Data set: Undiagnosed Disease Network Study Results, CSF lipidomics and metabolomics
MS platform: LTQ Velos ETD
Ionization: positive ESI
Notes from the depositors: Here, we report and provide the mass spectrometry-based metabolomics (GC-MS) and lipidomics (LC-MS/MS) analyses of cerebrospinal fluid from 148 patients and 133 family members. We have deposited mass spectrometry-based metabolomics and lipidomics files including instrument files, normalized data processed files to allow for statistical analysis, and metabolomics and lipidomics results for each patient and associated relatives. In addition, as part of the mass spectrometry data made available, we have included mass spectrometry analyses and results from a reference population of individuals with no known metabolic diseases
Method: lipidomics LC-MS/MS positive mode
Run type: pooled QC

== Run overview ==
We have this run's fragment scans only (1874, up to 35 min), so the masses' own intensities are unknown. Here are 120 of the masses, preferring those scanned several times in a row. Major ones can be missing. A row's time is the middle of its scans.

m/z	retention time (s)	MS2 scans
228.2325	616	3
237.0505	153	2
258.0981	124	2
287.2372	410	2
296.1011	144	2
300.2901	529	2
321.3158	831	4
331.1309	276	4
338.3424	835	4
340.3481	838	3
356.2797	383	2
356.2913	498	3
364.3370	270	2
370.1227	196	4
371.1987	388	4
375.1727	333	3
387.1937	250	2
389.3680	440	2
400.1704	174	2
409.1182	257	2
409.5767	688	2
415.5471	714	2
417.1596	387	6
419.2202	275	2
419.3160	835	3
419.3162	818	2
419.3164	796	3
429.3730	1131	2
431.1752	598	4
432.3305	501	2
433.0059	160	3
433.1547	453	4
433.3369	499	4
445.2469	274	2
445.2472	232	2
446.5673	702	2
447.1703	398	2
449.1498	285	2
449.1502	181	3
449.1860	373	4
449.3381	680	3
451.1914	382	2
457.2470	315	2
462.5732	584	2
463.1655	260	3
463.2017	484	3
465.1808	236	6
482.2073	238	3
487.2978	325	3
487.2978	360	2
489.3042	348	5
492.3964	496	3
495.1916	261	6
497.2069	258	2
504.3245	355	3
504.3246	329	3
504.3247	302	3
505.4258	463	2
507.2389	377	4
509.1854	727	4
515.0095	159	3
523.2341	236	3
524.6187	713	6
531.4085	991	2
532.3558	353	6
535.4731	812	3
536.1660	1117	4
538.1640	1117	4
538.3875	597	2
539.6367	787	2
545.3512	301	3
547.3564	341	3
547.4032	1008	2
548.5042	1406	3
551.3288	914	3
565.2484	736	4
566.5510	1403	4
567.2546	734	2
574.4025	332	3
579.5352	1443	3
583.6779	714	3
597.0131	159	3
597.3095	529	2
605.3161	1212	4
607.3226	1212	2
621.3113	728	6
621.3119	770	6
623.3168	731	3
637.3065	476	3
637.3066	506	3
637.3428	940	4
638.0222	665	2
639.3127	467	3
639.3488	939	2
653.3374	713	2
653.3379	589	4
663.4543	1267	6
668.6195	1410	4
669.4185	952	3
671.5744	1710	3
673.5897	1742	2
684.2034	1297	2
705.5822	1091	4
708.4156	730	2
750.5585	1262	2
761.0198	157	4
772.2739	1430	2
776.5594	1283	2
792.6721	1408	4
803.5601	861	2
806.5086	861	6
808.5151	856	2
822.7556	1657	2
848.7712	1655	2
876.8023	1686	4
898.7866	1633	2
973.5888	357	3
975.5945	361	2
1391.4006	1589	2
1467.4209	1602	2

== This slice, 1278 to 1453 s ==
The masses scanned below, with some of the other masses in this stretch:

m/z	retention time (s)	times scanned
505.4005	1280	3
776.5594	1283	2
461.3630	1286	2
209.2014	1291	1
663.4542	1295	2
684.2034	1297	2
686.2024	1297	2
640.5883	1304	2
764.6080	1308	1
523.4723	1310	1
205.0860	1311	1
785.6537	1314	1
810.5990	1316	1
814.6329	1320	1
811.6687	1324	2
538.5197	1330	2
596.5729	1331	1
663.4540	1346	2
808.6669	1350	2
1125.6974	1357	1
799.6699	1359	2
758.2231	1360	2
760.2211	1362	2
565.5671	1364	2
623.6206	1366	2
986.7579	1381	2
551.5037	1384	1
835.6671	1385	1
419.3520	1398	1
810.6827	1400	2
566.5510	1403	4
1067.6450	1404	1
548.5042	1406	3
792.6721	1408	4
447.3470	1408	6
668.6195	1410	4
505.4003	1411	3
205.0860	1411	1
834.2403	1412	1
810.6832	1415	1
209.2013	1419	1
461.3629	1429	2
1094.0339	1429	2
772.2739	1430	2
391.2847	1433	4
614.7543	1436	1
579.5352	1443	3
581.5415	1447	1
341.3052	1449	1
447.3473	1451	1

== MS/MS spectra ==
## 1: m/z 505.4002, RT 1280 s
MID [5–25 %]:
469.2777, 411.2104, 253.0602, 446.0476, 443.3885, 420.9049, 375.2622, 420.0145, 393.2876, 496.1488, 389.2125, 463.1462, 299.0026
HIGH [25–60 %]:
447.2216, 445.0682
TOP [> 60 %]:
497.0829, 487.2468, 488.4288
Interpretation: Best ion formula, uncertain: C30H53N2O4+. This scan alone may not settle the call.

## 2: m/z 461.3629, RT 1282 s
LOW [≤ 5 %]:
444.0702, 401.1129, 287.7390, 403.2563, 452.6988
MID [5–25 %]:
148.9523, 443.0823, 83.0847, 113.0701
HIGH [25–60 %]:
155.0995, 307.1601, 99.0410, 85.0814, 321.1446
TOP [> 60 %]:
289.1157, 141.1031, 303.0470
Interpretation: Composition C29H49O4+; not identified further. This scan alone may not settle the call. Some main peaks are unassigned, so the spectrum may be mixed.

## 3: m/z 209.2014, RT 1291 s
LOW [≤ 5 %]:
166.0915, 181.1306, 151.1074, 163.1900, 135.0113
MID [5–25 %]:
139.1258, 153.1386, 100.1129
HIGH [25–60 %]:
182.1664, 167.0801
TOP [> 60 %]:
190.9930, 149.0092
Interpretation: Composition C13H25N2+; not identified further. This scan alone may not settle the call. Some main peaks are unassigned, so the spectrum may be mixed.

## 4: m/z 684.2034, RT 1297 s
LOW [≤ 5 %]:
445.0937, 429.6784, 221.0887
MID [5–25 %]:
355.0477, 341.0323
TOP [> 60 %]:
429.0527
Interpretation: Reads as siloxane background ion. This scan alone may not settle the call.

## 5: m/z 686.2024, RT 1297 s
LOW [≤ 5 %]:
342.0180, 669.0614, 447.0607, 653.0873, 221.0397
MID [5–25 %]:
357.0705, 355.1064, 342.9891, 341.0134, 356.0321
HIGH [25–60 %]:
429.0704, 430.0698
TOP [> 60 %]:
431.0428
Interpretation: Reads as siloxane background ion. This scan alone may not settle the call.

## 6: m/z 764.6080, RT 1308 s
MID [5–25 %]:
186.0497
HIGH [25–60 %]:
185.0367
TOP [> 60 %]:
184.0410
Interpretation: Best ion formula, uncertain: C42H85NO8P+. The selected precursor is its M+2 isotope peak.

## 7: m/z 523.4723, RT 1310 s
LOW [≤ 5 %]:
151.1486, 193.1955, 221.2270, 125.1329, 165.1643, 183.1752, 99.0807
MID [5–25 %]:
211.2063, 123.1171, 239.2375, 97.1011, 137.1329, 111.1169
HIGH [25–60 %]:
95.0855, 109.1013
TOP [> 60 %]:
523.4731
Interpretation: Best ion formula, uncertain: C33H63O4+.
Annotated peaks:
- 95.0855 C7H11+
- 97.1011 C7H13+
- 109.1013 C8H13+
- 111.1169 C8H15+
- 123.1171 C9H15+
- 125.1329 C9H17+
- 137.1329 C10H17+
- 151.1486 C11H19+
- 193.1955 C14H25+
- 211.2063 C14H27O+
- 221.2270 C16H29+
- 239.2375 C16H31O+
- 523.4731 C33H63O4+ (precursor)

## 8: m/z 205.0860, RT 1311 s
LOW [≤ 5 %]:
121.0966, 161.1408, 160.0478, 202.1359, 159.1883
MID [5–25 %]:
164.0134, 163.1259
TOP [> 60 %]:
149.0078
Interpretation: Best ion formula, uncertain: C12H13O3+. This scan alone may not settle the call. Some main peaks are unassigned, so the spectrum may be mixed.

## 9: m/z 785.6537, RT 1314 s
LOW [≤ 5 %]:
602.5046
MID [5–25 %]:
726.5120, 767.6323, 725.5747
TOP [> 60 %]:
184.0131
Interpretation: Best ion formula, uncertain: C45H90N2O6P+.

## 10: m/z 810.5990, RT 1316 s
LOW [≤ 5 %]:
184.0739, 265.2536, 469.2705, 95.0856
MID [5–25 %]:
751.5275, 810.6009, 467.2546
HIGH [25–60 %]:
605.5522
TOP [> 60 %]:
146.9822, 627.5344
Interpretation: Composition C44H86NNaO8P+; not identified further. This scan alone may not settle the call.
Annotated peaks:
- 146.9822 C2H5NaO4P+
- 467.2546 C23H41NaO6P+
- 605.5522 C39H73O4+
- 751.5275 C41H77NaO8P+ loss of C3H9N
- 810.6009 C44H86NNaO8P+ (precursor)

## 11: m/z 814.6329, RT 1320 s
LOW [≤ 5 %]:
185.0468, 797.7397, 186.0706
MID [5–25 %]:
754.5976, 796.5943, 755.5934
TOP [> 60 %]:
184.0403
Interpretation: Likely formula C46H88NO8P ([M+H]+, ion C46H89NO8P+). Class: Glycerophospholipids. This scan alone may not settle the call.
Annotated peaks:
- 184.0403 C11H6NO2+

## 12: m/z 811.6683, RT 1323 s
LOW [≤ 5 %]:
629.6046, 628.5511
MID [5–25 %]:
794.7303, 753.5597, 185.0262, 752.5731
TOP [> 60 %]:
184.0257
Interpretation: A weak lead: SM 42:3;O2, C47H91N2O6P, [M+H]+. This scan alone may not settle the call.

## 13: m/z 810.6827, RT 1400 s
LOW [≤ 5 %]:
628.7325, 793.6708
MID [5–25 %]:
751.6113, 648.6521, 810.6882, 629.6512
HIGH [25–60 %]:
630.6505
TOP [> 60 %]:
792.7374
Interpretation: Composition C48H92NO8+; not identified further. This scan alone may not settle the call. Some main peaks are unassigned, so the spectrum may be mixed.

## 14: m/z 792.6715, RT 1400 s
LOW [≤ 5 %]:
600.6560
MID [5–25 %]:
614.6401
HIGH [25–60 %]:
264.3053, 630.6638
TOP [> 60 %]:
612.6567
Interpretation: Likely the lipid HexCer 42:2;O2 (C48H91NO8, [M+H-H2O]+). This scan alone may not settle the call.

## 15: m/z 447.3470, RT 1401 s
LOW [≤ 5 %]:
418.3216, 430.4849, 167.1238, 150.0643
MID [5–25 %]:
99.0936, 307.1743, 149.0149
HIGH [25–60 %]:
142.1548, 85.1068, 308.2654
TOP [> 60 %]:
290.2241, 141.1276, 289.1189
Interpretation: Best ion formula, uncertain: C28H47O4+. Some main peaks are unassigned, so the spectrum may be mixed.

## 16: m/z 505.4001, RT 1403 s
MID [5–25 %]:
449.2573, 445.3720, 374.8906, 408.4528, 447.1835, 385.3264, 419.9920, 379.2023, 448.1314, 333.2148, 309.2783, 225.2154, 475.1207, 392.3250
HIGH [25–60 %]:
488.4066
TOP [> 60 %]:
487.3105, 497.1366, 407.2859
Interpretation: Best ion formula, uncertain: C30H53N2O4+. This scan alone may not settle the call. Some main peaks are unassigned, so the spectrum may be mixed.

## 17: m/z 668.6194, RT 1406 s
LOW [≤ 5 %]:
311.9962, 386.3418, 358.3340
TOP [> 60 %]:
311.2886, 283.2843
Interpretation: Best ion formula, uncertain: C41H82NO5+.

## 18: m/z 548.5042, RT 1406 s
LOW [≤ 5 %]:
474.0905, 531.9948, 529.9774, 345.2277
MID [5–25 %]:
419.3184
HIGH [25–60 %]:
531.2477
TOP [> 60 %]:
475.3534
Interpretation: Composition C35H66NO3+; not identified further. This scan alone may not settle the call. Some main peaks are unassigned, so the spectrum may be mixed.

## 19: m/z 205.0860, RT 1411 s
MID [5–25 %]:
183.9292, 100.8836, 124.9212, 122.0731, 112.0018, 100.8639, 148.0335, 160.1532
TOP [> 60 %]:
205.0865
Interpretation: Composition C12H13O3+; not identified further. This scan alone may not settle the call.

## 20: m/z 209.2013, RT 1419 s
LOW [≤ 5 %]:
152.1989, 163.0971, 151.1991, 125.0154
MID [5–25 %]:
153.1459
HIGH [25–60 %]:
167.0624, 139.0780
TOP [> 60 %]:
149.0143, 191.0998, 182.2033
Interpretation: Composition C13H25N2+; not identified further. This scan alone may not settle the call. Some main peaks are unassigned, so the spectrum may be mixed.

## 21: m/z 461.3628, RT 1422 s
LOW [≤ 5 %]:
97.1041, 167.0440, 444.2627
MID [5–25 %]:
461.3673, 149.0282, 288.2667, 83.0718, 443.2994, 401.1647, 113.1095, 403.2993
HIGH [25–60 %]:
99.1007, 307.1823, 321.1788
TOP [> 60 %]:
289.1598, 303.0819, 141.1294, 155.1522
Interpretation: Best ion formula, uncertain: C29H49O4+. This scan alone may not settle the call. Some main peaks are unassigned, so the spectrum may be mixed.

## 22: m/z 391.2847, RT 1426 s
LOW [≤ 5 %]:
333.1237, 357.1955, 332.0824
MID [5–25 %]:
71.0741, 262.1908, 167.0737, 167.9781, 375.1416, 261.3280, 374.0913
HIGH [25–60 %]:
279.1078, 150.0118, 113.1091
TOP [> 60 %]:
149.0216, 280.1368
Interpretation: Best ion formula, uncertain: C24H39O4+. Some main peaks are unassigned, so the spectrum may be mixed.

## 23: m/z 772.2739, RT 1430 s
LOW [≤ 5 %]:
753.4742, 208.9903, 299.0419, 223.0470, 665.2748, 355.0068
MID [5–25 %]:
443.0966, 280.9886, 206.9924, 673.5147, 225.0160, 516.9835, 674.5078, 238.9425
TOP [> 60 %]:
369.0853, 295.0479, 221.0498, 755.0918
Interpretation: Reads as siloxane background ion. This scan alone may not settle the call.

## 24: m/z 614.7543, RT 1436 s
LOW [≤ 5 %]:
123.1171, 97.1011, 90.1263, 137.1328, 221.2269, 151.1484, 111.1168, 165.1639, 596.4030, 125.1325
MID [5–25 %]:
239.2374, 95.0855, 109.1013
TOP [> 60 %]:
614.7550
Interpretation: Fragments with one fitting formula: 165.1639 C12H21+, 151.1484 C11H19+, 137.1328 C10H17+, 125.1325 C9H17+, 123.1171 C9H15+, 111.1168 C8H15+, 109.1013 C8H13+, 97.1011 C7H13+, 95.0855 C7H11+.

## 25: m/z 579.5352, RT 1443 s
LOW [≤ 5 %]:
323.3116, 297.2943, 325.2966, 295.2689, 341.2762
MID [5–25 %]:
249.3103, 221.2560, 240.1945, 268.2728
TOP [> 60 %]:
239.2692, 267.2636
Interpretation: Composition C37H71O4+; not identified further. This scan alone may not settle the call.

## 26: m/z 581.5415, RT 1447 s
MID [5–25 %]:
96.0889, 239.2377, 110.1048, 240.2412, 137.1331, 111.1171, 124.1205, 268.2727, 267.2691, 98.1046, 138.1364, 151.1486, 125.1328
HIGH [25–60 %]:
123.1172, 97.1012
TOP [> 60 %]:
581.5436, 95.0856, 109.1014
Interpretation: Best ion formula, uncertain: C37H71O4+. The selected precursor is its M+2 isotope peak.

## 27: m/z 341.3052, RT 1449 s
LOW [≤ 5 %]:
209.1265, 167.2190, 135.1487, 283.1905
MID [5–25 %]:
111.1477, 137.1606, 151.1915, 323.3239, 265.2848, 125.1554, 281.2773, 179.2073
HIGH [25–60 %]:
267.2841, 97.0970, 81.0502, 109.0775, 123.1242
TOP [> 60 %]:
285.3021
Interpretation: Composition C21H41O3+; not identified further. This scan alone may not settle the call.

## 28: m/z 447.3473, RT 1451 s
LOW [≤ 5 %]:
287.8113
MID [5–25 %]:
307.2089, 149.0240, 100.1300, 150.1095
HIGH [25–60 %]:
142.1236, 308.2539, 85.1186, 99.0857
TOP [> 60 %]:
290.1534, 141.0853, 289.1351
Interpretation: Best ion formula, uncertain: C28H47O4+. Some main peaks are unassigned, so the spectrum may be mixed.

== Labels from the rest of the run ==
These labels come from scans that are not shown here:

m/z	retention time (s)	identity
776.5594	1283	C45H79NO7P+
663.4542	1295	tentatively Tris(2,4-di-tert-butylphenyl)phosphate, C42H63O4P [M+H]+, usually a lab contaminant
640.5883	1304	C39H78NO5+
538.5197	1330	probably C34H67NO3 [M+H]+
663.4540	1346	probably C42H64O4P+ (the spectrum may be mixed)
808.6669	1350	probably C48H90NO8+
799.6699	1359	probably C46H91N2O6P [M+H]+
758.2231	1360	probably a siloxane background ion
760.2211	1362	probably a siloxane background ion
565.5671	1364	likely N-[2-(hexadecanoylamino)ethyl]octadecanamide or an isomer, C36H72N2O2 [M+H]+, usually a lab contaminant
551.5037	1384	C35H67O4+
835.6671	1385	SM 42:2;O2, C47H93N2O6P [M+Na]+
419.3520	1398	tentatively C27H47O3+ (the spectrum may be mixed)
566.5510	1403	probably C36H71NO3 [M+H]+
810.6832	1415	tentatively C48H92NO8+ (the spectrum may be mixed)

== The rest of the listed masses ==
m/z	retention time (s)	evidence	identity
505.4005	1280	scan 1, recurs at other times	tentatively C30H53N2O4+ (perhaps background, or a peak's tail)
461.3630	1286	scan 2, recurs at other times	probably C29H49O4+ (the spectrum may be mixed) (perhaps background, or a peak's tail)
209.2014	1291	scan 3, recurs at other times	probably C13H25N2+ (the spectrum may be mixed) (perhaps background, or a peak's tail)
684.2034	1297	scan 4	probably a siloxane background ion
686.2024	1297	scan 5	probably a siloxane background ion
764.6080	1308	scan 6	perhaps an isotope peak of C42H85NO8P+
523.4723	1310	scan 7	tentatively C33H63O4+
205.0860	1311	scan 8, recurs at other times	tentatively C12H13O3+ (the spectrum may be mixed) (perhaps background, or a peak's tail)
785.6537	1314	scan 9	tentatively C45H90N2O6P+
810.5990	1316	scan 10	probably C44H86NNaO8P+
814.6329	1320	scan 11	probably C46H88NO8P [M+H]+
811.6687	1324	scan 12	tentatively SM 42:3;O2, C47H91N2O6P [M+H]+
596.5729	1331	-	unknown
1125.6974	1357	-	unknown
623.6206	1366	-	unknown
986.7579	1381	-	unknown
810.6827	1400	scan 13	probably C48H92NO8+ (the spectrum may be mixed)
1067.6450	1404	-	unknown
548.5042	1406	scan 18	probably C35H66NO3+ (the spectrum may be mixed)
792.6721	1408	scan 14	likely HexCer 42:2;O2, C48H91NO8 [M+H-H2O]+
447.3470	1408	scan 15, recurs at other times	tentatively C28H47O4+ (the spectrum may be mixed) (perhaps background, or a peak's tail)
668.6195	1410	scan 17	tentatively C41H82NO5+
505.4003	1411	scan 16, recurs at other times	tentatively C30H53N2O4+ (the spectrum may be mixed) (perhaps background, or a peak's tail)
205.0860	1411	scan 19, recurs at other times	probably C12H13O3+ (perhaps background, or a peak's tail)
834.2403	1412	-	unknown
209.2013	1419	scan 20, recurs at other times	probably C13H25N2+ (the spectrum may be mixed) (perhaps background, or a peak's tail)
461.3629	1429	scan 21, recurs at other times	tentatively C29H49O4+ (the spectrum may be mixed) (perhaps background, or a peak's tail)
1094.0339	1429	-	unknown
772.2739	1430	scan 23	probably a siloxane background ion
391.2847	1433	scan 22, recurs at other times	tentatively C24H39O4+ (the spectrum may be mixed) (perhaps background, or a peak's tail)
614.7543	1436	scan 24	unknown
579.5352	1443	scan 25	probably C37H71O4+
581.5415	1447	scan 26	perhaps an isotope peak of C37H71O4+
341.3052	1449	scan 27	probably C21H41O3+
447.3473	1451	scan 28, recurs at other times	tentatively C28H47O4+ (the spectrum may be mixed) (perhaps background, or a peak's tail)